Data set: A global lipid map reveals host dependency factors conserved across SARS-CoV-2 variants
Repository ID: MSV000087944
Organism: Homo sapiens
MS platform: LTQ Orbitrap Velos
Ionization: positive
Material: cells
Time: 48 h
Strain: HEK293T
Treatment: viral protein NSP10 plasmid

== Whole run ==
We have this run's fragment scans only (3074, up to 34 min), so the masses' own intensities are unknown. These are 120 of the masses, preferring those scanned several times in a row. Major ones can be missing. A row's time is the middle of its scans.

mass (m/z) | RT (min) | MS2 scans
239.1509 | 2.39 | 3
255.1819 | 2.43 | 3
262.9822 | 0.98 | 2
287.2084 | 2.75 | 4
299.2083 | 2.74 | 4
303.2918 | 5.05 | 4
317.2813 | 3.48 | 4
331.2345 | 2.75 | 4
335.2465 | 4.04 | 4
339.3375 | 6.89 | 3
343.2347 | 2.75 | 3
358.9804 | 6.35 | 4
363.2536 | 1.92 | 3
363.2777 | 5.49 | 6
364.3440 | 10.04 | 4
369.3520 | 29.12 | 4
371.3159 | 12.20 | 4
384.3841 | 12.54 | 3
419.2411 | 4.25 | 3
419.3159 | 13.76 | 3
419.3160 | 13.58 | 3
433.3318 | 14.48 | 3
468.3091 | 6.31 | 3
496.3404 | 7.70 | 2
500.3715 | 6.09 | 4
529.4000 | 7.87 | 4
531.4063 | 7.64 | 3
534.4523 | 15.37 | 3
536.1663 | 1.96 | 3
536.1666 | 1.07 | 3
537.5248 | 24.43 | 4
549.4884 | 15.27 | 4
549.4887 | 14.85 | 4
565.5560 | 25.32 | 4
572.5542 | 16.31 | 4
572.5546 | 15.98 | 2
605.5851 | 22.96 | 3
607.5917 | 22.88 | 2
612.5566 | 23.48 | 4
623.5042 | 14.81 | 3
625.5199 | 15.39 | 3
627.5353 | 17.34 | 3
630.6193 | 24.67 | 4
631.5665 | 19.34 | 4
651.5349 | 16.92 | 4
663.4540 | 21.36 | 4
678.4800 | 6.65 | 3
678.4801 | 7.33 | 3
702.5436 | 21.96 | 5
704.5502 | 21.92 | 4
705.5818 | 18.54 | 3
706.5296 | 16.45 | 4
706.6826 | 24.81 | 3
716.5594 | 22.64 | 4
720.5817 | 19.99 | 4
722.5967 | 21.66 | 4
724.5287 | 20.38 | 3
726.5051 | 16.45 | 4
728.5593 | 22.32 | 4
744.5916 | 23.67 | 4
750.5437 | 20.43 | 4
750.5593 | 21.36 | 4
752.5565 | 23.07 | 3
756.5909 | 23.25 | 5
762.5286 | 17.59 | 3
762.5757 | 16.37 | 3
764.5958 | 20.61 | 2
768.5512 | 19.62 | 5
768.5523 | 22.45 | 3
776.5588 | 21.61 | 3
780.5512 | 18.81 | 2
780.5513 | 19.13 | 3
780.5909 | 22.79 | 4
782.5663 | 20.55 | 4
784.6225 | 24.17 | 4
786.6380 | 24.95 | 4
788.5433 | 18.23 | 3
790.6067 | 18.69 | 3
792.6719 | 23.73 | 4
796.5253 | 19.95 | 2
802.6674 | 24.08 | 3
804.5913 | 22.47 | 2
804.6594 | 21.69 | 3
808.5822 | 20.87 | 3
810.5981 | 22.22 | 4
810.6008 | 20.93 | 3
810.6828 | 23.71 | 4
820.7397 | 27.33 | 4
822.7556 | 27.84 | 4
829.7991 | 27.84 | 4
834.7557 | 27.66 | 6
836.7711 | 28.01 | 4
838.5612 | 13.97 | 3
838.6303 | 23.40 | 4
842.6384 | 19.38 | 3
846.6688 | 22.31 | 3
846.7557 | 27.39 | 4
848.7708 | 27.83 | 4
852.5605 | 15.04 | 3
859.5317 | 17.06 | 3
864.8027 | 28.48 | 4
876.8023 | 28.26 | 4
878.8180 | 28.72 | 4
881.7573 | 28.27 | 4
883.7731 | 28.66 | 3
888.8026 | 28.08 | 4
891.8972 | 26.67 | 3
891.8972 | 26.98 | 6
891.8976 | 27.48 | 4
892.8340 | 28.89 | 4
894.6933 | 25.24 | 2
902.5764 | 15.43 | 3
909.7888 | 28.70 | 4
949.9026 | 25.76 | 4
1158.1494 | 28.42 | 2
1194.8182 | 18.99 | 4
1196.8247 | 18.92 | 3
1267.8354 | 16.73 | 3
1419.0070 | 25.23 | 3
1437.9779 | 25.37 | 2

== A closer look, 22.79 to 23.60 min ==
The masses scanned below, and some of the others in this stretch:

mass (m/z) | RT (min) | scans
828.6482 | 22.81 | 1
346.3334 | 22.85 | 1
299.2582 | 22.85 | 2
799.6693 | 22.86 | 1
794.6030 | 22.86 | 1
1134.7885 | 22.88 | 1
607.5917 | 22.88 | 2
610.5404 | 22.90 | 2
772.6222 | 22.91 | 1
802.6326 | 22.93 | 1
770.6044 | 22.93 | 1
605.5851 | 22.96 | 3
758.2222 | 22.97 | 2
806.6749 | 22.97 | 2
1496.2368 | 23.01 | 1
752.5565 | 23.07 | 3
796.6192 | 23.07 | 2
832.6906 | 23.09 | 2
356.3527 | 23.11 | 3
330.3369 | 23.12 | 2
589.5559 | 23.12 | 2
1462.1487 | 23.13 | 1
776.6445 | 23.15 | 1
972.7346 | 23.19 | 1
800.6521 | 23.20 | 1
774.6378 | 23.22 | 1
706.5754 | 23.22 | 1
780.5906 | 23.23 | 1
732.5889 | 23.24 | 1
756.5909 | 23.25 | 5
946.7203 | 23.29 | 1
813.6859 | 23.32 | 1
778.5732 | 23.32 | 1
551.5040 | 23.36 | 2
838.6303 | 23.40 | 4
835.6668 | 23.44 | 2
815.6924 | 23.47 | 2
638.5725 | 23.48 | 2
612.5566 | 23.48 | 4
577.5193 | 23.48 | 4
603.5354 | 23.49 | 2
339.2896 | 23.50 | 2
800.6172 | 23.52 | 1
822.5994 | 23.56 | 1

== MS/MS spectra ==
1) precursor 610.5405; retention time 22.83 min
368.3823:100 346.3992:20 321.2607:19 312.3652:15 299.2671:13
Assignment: Ion formula probably C37H72NO5+. This scan alone may not settle the call.

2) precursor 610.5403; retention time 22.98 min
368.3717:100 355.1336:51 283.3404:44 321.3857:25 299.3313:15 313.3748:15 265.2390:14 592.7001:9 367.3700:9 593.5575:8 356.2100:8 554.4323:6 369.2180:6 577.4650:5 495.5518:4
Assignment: Composition C37H72NO5+; not identified further. This scan alone may not settle the call.

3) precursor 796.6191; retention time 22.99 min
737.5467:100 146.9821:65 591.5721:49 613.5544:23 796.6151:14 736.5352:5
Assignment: Ion formula probably C44H88NNaO7P+. Class: Glycerophospholipids.
Annotated peaks: 146.9821 C2H5NaO4P+ | 591.5721 C39H75O3+ | 737.5467 C41H79NaO7P+ | 796.6151 C44H88NNaO7P+ (precursor)

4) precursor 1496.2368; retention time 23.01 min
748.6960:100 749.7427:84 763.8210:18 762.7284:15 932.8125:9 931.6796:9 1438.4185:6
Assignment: Ion formula probably C84H173N2O14P2+. This ion alone may not settle the call. Much of the strong signal is not assigned to this ion.

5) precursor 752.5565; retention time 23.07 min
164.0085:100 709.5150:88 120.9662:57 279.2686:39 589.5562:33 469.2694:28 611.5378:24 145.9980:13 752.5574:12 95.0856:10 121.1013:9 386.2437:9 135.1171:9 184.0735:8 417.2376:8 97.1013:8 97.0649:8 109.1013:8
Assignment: Ion formula probably C41H80NNaO7P+. Class: Glycerophospholipids. This scan alone may not settle the call.
Annotated peaks: 95.0856 C7H11+ | 97.0649 C6H9O+ | 97.1013 C7H13+ | 109.1013 C8H13+ | 121.1013 C9H13+ | 135.1171 C10H15+ | 145.9980 C2H6NNaO3P+ | 164.0085 C2H8NNaO4P+ | 279.2686 C19H35O+ | 386.2437 C18H38NNaO4P+ | 417.2376 C19H39NaO6P+ | 469.2694 C23H43NaO6P+ | 589.5562 C39H73O3+ | 611.5378 C39H72NaO3+ | 709.5150 C39H75NaO7P+ | 752.5574 C41H80NNaO7P+ (precursor)

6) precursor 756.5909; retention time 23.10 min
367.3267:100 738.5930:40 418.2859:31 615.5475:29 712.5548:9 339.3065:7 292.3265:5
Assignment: Ion formula probably C43H83NO7P+.

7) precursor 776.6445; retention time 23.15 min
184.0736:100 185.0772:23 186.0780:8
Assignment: Probably PC O-36:1, C44H88NO7P, as [M+H]+. What was isolated is the M+2 isotope of that ion.

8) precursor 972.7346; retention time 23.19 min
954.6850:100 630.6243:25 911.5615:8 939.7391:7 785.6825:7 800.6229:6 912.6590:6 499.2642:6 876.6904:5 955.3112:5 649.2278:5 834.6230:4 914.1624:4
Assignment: Ion formula probably C54H102NO13+.

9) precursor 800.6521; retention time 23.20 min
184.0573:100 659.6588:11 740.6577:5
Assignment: Ion formula probably C46H91NO7P+. This scan alone may not settle the call.

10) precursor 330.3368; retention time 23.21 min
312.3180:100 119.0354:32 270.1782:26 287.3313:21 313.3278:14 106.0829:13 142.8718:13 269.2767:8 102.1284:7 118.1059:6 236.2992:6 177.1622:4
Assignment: Ion formula probably C20H44NO2+. Much of the strong signal is not assigned to this ion.

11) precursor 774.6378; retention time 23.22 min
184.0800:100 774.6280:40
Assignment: Ion formula probably C44H89NO7P+. This scan alone may not settle the call.

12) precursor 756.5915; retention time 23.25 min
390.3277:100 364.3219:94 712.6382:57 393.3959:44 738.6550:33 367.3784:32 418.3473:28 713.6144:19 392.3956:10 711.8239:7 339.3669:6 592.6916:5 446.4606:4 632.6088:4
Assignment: Ion formula probably C43H83NO7P+. This scan alone may not settle the call.
Annotated peaks: 364.3219 C23H42NO2+

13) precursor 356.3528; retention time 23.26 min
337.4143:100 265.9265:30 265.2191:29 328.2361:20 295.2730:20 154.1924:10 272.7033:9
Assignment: Ion formula probably C22H46NO2+. Much of the strong signal is not assigned to this ion.

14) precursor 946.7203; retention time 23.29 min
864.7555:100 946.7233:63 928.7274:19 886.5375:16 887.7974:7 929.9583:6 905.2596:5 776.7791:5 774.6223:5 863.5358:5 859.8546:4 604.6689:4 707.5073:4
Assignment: Ion formula probably C52H100NO13+. This scan alone may not settle the call. Much of the strong signal is not assigned to this ion.

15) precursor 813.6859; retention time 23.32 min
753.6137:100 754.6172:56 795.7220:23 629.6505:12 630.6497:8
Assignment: Ion formula probably C47H94N2O6P+. This scan alone may not settle the call.

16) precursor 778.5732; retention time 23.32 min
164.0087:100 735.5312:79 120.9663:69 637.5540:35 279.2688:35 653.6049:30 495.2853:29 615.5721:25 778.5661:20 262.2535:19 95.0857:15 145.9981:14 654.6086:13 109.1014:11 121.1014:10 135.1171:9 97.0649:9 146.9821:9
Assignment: Ion C43H82NNaO7P+, likely [M+Na]+ of C43H82NO7P; structure open.
Annotated peaks: 95.0857 C7H11+ | 97.0649 C6H9O+ | 109.1014 C8H13+ | 121.1014 C9H13+ | 135.1171 C10H15+ | 145.9981 C2H6NNaO3P+ | 146.9821 C2H5NaO4P+ | 164.0087 C2H8NNaO4P+ | 262.2535 C18H32N+ | 279.2688 C19H35O+ | 495.2853 C25H45NaO6P+ | 615.5721 C41H75O3+ | 735.5312 C41H77NaO7P+ | 778.5661 C43H82NNaO7P+ (precursor)

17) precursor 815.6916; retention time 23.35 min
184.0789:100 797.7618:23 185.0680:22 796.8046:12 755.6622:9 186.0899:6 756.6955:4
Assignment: Ion formula probably C47H94N2O6P+. What was isolated is the M+2 isotope of that ion.

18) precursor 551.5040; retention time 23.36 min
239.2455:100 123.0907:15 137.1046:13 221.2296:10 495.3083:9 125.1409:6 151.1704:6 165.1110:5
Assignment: Composition C35H67O4+; not identified further. This scan alone may not settle the call. Much of the strong signal is not assigned to this ion.

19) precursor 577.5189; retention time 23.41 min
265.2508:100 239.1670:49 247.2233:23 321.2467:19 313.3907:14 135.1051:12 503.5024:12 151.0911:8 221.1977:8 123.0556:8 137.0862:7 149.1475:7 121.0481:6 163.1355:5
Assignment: Ion formula probably C37H69O4+. This scan alone may not settle the call. Much of the strong signal is not assigned to this ion.

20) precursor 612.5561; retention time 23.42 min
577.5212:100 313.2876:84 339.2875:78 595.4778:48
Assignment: Ion C37H74NO5+, likely [M+NH4]+ of C37H70O5; structure open.

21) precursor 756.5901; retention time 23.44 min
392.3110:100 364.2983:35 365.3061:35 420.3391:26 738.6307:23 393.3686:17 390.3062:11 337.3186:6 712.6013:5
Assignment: Comes out with scan 16, and the two masses fit one molecule, C43H82NO7P, as [M+Na]+ there and [M+H]+ here. The ion is then C43H83NO7P+.

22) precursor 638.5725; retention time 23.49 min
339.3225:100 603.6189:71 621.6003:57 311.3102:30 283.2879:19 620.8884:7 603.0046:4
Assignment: Ion formula probably C39H76NO5+. This scan alone may not settle the call. Much of the strong signal is not assigned to this ion.

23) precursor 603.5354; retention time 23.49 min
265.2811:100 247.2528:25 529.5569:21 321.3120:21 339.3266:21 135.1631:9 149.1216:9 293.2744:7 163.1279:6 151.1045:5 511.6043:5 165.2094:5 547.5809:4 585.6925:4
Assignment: Ion formula probably C39H71O4+. Much of the strong signal is not assigned to this ion.

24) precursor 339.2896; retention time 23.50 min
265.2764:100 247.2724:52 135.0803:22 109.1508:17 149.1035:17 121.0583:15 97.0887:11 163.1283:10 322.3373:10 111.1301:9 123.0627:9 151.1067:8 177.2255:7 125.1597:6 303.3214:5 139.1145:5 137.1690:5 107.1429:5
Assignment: Composition C21H39O3+; not identified further. This scan alone may not settle the call. Much of the strong signal is not assigned to this ion.

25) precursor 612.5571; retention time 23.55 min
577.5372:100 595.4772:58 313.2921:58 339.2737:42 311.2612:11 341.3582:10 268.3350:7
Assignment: Composition C37H74NO5+; not identified further. This scan alone may not settle the call.

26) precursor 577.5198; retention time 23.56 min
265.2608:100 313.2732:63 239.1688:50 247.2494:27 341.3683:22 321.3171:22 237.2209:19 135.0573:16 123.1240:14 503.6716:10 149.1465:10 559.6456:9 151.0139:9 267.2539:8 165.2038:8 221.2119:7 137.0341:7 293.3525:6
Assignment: Ion formula probably C37H69O4+. Much of the strong signal is not assigned to this ion.

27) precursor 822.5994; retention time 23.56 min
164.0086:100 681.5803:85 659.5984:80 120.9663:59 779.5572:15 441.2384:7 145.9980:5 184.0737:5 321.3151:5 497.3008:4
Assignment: Ion C45H86NNaO8P+, likely [M+Na]+ of C45H86NO8P; structure open. Class: Glycerophospholipids.
Annotated peaks: 145.9980 C2H6NNaO3P+ | 164.0086 C2H8NNaO4P+ | 321.3151 C22H41O+ | 441.2384 C21H39NaO6P+ | 497.3008 C25H47NaO6P+ | 659.5984 C43H79O4+ | 779.5572 C43H81NaO8P+

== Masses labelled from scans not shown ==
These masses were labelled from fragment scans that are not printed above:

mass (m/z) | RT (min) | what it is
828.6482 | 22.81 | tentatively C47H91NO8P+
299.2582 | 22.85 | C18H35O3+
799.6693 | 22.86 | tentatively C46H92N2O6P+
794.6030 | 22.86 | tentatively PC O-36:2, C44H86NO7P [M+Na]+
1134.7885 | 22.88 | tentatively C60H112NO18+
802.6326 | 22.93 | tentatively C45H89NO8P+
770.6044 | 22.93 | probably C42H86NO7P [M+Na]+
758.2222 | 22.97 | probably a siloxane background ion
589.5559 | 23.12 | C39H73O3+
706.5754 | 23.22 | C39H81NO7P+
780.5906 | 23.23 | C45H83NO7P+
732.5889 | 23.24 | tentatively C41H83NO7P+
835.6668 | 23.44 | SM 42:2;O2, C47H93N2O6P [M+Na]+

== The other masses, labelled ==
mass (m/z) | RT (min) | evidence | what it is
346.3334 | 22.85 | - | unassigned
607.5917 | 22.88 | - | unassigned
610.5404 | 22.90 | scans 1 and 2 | tentatively C37H72NO5+
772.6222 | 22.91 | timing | probably [M+H]+ of the molecule that gives 794.6030 (tentatively PC O-36:2)
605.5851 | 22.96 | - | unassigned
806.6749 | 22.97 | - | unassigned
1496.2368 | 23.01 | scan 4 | tentatively C84H173N2O14P2+ (the spectrum may be mixed)
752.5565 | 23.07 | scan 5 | tentatively C41H80NNaO7P+
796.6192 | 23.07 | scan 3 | tentatively C44H88NNaO7P+
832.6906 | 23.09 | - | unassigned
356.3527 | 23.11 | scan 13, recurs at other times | tentatively C22H46NO2+ (the spectrum may be mixed) (perhaps background, or a peak's tail)
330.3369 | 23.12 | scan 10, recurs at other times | tentatively C20H44NO2+ (the spectrum may be mixed) (perhaps background, or a peak's tail)
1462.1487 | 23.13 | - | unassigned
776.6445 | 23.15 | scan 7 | perhaps an isotope peak of C44H89NO7P+
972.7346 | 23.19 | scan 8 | tentatively C54H102NO13+
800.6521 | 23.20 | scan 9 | tentatively C46H91NO7P+
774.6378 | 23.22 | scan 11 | tentatively C44H89NO7P+
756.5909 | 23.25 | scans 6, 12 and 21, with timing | probably [M+H]+ of the molecule that gives 778.5732 (C43H82NO7P)
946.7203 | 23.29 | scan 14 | tentatively C52H100NO13+ (the spectrum may be mixed)
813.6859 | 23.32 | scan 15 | tentatively C47H94N2O6P+
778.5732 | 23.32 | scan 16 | probably C43H82NO7P [M+Na]+
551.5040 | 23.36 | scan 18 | probably C35H67O4+ (the spectrum may be mixed)
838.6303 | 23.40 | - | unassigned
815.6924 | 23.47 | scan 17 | perhaps an isotope peak of C47H94N2O6P+
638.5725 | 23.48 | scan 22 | tentatively C39H76NO5+ (the spectrum may be mixed)
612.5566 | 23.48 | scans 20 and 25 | probably C37H70O5 [M+NH4]+
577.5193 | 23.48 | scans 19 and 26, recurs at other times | tentatively C37H69O4+ (the spectrum may be mixed) (perhaps background, or a peak's tail)
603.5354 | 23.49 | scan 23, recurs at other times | tentatively C39H71O4+ (the spectrum may be mixed) (perhaps background, or a peak's tail)
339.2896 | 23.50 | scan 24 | probably C21H39O3+ (the spectrum may be mixed)
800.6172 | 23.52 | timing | probably [M+H]+ of the molecule that gives 822.5994 (C45H86NO8P)
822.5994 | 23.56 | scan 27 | probably C45H86NO8P [M+Na]+

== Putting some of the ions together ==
- At 22.86 min, 2 masses probably come from one molecule, tentatively PC O-36:2 (C44H86NO7P): 794.6030 [M+Na]+ and 772.6222 [M+H]+.
- At 23.32 min, 2 masses probably come from one molecule, C43H82NO7P: 778.5732 [M+Na]+ and 756.5909 [M+H]+.
- At 23.56 min, 2 masses probably come from one molecule, C45H86NO8P: 822.5994 [M+Na]+ and 800.6172 [M+H]+.